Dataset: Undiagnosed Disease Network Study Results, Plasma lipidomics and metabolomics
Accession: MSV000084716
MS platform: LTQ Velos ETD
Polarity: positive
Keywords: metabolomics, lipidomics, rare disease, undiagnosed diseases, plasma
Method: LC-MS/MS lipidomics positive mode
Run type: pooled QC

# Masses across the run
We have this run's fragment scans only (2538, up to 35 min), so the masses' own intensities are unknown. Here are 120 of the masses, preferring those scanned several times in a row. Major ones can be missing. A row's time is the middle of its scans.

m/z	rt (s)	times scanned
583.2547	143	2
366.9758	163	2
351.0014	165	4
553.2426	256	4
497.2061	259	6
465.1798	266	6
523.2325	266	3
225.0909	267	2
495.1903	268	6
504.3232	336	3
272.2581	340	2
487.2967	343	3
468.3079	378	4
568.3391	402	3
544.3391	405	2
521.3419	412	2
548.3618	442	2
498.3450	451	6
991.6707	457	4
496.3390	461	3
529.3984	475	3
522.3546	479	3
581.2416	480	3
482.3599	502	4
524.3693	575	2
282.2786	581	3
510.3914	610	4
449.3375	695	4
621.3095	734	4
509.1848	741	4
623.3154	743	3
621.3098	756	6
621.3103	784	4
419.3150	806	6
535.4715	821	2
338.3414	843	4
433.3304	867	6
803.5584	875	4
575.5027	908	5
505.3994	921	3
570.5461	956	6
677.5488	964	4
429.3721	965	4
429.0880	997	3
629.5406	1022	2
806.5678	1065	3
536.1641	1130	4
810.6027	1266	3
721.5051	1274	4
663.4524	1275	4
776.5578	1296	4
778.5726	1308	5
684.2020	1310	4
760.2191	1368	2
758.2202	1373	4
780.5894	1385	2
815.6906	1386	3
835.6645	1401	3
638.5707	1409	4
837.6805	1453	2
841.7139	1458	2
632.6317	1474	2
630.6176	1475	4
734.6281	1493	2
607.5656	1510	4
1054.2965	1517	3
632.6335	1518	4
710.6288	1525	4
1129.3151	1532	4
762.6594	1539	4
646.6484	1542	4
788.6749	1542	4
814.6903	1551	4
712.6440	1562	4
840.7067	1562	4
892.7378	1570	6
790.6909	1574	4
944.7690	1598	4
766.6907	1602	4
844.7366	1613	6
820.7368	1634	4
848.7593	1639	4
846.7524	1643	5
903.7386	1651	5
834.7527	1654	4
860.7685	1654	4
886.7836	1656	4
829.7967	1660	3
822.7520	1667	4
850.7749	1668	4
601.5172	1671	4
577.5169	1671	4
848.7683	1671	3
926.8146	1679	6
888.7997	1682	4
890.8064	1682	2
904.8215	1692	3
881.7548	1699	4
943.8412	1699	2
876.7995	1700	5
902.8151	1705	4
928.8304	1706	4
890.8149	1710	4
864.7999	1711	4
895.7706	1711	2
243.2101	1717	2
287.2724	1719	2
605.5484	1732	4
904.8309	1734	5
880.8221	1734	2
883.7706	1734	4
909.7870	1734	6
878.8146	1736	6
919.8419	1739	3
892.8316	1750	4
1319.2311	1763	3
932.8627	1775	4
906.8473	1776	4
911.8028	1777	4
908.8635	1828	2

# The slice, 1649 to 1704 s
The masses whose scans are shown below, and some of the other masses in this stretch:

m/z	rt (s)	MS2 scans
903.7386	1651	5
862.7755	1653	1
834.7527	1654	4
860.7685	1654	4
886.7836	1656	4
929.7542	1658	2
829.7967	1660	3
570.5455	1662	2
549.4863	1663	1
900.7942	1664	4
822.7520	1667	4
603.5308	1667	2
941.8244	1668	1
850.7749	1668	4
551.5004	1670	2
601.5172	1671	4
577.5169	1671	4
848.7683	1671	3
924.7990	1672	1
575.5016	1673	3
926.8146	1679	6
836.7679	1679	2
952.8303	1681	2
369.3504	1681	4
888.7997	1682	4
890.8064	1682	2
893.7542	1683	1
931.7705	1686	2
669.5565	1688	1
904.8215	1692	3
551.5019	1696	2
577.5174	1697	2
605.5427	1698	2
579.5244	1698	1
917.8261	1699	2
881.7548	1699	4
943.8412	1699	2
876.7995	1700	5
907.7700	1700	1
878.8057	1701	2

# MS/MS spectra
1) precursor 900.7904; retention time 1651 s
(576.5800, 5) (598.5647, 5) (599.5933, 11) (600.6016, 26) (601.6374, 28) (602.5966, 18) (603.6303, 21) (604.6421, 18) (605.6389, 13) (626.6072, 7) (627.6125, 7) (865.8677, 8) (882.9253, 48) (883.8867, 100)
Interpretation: Best ion formula, uncertain: C57H104NO6+. What was isolated is the M+2 isotope of that ion.

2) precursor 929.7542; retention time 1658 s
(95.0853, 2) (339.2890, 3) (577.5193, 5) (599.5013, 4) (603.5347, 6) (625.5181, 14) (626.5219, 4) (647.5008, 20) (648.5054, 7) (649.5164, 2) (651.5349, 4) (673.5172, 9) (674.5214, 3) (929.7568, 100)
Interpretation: Ion C59H102NaO6+, likely [M+Na]+ of C59H102O6; structure open. Estimated probability 0.96.
Fragment ions: 95.0853 C7H11+ | 339.2890 C21H39O3+ | 577.5193 C37H69O4+ | 603.5347 C39H71O4+ | 651.5349 C43H71O4+ | 673.5172 C43H70NaO4+ | 929.7568 precursor

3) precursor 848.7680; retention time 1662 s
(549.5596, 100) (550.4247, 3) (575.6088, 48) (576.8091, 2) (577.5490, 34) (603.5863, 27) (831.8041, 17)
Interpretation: The ion is C53H102NO6+. This scan alone may not settle the call.

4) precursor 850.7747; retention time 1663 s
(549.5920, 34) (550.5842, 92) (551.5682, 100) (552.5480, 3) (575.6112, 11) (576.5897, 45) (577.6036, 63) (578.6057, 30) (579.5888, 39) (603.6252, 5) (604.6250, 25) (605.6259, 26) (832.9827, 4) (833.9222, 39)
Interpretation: Best ion formula, uncertain: C53H102NO6+. What was isolated is the M+2 isotope of that ion.

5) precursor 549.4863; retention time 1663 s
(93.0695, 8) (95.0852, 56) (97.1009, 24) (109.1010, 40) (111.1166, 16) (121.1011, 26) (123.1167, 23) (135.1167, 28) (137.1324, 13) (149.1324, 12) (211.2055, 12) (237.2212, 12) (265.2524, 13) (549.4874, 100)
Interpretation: The ion is C35H65O4+. Estimated probability 0.99.
Fragment ions: 93.0695 C7H9+ | 95.0852 C7H11+ | 97.1009 C7H13+ | 109.1010 C8H13+ | 111.1166 C8H15+ | 121.1011 C9H13+ | 123.1167 C9H15+ | 135.1167 C10H15+ | 137.1324 C10H17+ | 149.1324 C11H17+ | 211.2055 C14H27O+ | 237.2212 C16H29O+ | 265.2524 C18H33O+ | 549.4874 precursor

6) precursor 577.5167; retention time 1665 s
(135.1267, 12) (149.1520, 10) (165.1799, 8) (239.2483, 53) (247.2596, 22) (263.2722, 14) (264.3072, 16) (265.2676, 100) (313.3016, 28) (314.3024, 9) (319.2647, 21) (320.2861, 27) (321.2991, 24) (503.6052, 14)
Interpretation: The ion is C37H69O4+. This scan alone may not settle the call.

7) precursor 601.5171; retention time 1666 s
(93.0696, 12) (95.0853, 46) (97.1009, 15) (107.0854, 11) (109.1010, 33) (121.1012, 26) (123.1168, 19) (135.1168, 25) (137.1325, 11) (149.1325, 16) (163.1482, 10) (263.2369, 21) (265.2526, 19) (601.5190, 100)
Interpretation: Ion C39H69O4+, likely [M+H-H2O]+ of C39H70O5; structure open. Estimated probability 0.85.
Fragment ions: 93.0696 C7H9+ | 95.0853 C7H11+ | 97.1009 C7H13+ | 107.0854 C8H11+ | 109.1010 C8H13+ | 121.1012 C9H13+ | 123.1168 C9H15+ | 135.1168 C10H15+ | 137.1325 C10H17+ | 149.1325 C11H17+ | 163.1482 C12H19+ | 263.2369 C18H31O+ | 265.2526 C18H33O+ | 601.5190 precursor

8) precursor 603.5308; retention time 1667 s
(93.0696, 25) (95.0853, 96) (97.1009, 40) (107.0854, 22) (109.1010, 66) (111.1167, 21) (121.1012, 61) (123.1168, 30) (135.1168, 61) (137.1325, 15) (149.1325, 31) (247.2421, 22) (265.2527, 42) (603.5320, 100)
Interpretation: The ion is C39H71O4+. Estimated probability 1.00.
Fragment ions: 93.0696 C7H9+ | 95.0853 C7H11+ | 97.1009 C7H13+ | 107.0854 C8H11+ | 109.1010 C8H13+ | 111.1167 C8H15+ | 121.1012 C9H13+ | 123.1168 C9H15+ | 135.1168 C10H15+ | 137.1325 C10H17+ | 149.1325 C11H17+ | 247.2421 C18H31+ | 265.2527 C18H33O+ | 603.5320 precursor

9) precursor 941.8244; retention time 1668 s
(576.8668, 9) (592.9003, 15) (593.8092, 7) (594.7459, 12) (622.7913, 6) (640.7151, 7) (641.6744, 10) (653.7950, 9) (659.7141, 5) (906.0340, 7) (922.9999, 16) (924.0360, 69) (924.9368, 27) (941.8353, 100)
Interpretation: Best ion formula, uncertain: C59H109N2O6+. Another ion of the same compound would help confirm this.

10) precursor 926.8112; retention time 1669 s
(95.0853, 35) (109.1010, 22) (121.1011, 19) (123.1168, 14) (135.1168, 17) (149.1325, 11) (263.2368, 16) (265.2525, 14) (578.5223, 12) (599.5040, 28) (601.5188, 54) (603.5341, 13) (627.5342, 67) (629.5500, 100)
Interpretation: Lipid: TG 56:5 (C59H104O6, [M+NH4]+).
Fragment ions: 95.0853 C7H11+ | 109.1010 C8H13+ | 121.1011 C9H13+ | 123.1168 C9H15+ | 135.1168 C10H15+ | 149.1325 C11H17+ | 263.2368 C18H31O+ | 265.2525 C18H33O+ | 599.5040 C39H67O4+ | 601.5188 C39H69O4+ | 603.5341 C39H71O4+ | 627.5342 C41H71O4+ | 629.5500 C41H73O4+

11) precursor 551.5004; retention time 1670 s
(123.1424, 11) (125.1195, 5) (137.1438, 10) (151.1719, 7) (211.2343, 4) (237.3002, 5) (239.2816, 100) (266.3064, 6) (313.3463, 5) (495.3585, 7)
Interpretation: The ion is C35H67O4+. This scan alone may not settle the call.

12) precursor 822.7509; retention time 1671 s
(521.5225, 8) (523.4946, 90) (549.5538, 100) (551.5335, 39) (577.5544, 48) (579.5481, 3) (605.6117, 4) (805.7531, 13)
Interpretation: Best ion formula, uncertain: C51H100NO6+. Estimated probability 0.60.
Fragment ions: 577.5544 C38H73O3+

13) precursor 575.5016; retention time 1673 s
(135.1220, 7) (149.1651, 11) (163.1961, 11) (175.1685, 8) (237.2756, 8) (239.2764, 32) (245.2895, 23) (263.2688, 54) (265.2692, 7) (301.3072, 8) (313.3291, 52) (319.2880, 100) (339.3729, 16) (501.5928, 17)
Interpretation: The ion is C37H67O4+. This scan alone may not settle the call.

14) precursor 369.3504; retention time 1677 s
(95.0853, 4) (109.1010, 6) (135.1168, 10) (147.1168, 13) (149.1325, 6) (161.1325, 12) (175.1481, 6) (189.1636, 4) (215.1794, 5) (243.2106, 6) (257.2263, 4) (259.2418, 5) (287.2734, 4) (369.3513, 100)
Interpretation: The ion is C27H45+. Estimated probability 1.00.
Fragment ions: 95.0853 C7H11+ | 109.1010 C8H13+ | 135.1168 C10H15+ | 147.1168 C11H15+ | 149.1325 C11H17+ | 161.1325 C12H17+ | 175.1481 C13H19+ | 189.1636 C14H21+ | 215.1794 C16H23+ | 243.2106 C18H27+ | 257.2263 C19H29+ | 259.2418 C19H31+ | 287.2734 C21H35+ (loss of C6H10) | 369.3513 precursor

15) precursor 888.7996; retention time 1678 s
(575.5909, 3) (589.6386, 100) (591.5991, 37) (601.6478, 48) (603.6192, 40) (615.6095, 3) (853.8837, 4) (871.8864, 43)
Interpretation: Best ion formula, uncertain: C56H106NO6+.

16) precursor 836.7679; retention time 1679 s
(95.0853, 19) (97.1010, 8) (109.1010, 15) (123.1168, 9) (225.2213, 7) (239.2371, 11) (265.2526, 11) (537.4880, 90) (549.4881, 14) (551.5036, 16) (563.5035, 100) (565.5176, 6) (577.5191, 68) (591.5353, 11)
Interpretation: Level 3: TG 49:1 | C52H98O6 | [M+NH4]+. Sum composition; the individual chains are not resolved.
Fragment ions: 95.0853 C7H11+ | 97.1010 C7H13+ | 109.1010 C8H13+ | 123.1168 C9H15+ | 225.2213 C15H29O+ | 239.2371 C16H31O+ | 265.2526 C18H33O+ | 537.4880 C34H65O4+ | 549.4881 C35H65O4+ | 551.5036 C35H67O4+ | 563.5035 C36H67O4+ | 565.5176 C36H69O4+ | 577.5191 C37H69O4+ | 591.5353 C38H71O4+

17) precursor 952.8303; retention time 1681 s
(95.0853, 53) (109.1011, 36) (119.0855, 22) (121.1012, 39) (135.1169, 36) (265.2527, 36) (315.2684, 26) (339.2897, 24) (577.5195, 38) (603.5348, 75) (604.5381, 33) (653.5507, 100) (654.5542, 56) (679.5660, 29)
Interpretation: Lipid: TG 58:6 (C61H106O6, [M+NH4]+).
Fragment ions: 95.0853 C7H11+ | 109.1011 C8H13+ | 119.0855 C9H11+ | 121.1012 C9H13+ | 135.1169 C10H15+ | 265.2527 C18H33O+ | 315.2684 C22H35O+ | 339.2897 C21H39O3+ | 577.5195 C37H69O4+ | 603.5348 C39H71O4+ | 653.5507 C43H73O4+ | 679.5660 C45H75O4+

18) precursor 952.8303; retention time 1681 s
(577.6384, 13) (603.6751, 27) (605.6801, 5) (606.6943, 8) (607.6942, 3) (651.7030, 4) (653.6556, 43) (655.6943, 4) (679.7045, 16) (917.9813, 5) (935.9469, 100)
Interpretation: Best ion formula, uncertain: C61H110NO6+. This scan alone may not settle the call. Much of the strong signal is not assigned to this ion.

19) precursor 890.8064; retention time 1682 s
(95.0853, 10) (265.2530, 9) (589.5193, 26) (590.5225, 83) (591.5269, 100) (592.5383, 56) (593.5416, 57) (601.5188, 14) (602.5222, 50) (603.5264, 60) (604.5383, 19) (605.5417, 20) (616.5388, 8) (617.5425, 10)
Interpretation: Best ion formula, uncertain: C56H106NO6+. What was isolated is the M+2 isotope of that ion.

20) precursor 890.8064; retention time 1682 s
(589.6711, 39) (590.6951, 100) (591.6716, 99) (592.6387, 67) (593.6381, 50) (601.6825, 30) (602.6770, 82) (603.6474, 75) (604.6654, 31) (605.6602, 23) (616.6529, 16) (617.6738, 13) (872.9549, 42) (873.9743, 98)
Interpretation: The ion is C56H106NO6+. What was isolated is the M+2 isotope of that ion.

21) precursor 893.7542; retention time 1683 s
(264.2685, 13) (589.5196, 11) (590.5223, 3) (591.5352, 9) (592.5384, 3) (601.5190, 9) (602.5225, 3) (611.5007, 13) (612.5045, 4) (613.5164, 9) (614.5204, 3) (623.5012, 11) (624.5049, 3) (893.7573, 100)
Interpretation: Ion C56H102NaO6+, likely [M+Na]+ of C56H102O6; structure open. Estimated probability 0.96.
Fragment ions: 589.5196 C38H69O4+ | 591.5352 C38H71O4+ | 601.5190 C39H69O4+ | 623.5012 C39H68NaO4+ | 893.7573 precursor

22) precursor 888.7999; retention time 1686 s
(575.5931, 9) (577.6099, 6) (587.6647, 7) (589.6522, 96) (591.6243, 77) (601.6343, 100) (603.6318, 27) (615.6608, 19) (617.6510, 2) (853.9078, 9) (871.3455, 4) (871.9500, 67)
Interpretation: Elutes with scan 21, and together they fit one molecule, C56H102O6, as [M+Na]+ there and [M+NH4]+ here. So this ion is probably C56H106NO6+.

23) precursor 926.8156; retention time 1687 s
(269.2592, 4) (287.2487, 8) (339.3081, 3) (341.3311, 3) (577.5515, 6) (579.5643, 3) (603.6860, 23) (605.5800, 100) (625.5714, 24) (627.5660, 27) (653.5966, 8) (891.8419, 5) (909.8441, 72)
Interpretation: The ion is C59H108NO6+. This scan alone may not settle the call.

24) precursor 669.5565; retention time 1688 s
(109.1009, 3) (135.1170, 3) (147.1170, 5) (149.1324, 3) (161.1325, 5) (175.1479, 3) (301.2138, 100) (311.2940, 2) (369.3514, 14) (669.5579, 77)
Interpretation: Tentatively the lipid CE 18:3 (C45H74O2, [M+Na]+). Estimated probability 0.55.
Fragment ions: 147.1170 C11H15+ | 161.1325 C12H17+ | 301.2138 C18H30NaO2+ | 369.3514 C27H45+ | 669.5579 precursor

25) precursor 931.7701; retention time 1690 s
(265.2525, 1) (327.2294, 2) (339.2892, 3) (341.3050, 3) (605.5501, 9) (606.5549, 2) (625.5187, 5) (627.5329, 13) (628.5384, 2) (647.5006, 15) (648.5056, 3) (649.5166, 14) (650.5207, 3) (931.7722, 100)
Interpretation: Ion C59H104NaO6+, likely [M+Na]+ of C59H104O6; structure open. Estimated probability 0.97.
Fragment ions: 265.2525 C18H33O+ | 327.2294 C20H32NaO2+ | 339.2892 C21H39O3+ | 341.3050 C21H41O3+ | 647.5006 C41H68NaO4+ | 931.7722 precursor

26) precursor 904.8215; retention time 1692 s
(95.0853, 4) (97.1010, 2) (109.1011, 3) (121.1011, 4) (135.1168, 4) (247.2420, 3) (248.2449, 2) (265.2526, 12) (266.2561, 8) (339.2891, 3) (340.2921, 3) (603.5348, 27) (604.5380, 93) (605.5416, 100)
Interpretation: The ion is C57H108NO6+. What was isolated is the M+2 isotope of that ion.

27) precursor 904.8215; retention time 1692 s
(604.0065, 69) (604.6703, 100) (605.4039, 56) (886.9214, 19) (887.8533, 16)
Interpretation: Best ion formula, uncertain: C57H108NO6+. What was isolated is the M+2 isotope of that ion.

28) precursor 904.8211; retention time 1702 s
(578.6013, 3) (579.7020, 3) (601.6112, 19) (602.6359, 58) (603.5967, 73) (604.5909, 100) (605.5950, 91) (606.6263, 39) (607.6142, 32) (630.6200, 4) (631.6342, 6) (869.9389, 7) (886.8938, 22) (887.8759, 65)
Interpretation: Best ion formula, uncertain: C57H108NO6+. What was isolated is the M+2 isotope of that ion.

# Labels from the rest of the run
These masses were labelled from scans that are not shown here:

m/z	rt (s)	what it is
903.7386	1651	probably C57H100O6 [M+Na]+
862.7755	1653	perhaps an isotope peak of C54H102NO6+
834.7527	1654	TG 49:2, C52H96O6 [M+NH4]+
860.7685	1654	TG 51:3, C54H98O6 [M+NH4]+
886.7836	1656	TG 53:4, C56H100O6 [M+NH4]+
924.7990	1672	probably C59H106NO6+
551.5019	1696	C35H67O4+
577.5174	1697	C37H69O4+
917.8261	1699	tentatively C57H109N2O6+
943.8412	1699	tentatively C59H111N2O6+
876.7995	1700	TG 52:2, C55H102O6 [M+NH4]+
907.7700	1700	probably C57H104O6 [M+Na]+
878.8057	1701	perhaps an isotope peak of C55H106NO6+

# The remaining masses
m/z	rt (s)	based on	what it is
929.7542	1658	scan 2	probably C59H102O6 [M+Na]+
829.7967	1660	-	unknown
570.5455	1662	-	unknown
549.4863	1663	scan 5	C35H65O4+
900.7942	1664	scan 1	perhaps an isotope peak of C57H104NO6+
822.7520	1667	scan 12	tentatively C51H100NO6+
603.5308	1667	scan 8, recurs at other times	C39H71O4+ (perhaps background, or a peak's tail)
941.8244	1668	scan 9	tentatively C59H109N2O6+
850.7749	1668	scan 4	perhaps an isotope peak of C53H102NO6+
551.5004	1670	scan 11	probably C35H67O4+
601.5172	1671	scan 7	probably C39H70O5 [M+H-H2O]+
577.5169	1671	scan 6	probably C37H69O4+
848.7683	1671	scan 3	probably C53H102NO6+
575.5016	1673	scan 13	probably C37H67O4+
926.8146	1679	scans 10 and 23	TG 56:5, C59H104O6 [M+NH4]+
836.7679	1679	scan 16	TG 49:1, C52H98O6 [M+NH4]+
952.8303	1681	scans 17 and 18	TG 58:6, C61H106O6 [M+NH4]+
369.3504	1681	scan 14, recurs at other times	C27H45+ (perhaps background, or a peak's tail)
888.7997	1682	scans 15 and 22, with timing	probably [M+NH4]+ of the molecule that gives 893.7542 (C56H102O6)
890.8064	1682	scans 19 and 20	perhaps an isotope peak of C56H106NO6+
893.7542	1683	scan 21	probably C56H102O6 [M+Na]+
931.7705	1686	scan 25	probably C59H104O6 [M+Na]+
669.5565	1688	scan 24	tentatively CE 18:3, C45H74O2 [M+Na]+
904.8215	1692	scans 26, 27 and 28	perhaps an isotope peak of C57H108NO6+
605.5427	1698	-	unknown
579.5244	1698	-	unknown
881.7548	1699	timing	probably [M+Na]+ of the molecule that gives 876.7995 (TG 52:2)

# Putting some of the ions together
- At 1683 s, 2 masses probably come from one molecule, C56H102O6: 893.7542 [M+Na]+ and 888.7997 [M+NH4]+.
- At 1700 s, 2 masses probably come from one molecule, TG 52:2 (C55H102O6): 876.7995 [M+NH4]+ and 881.7548 [M+Na]+.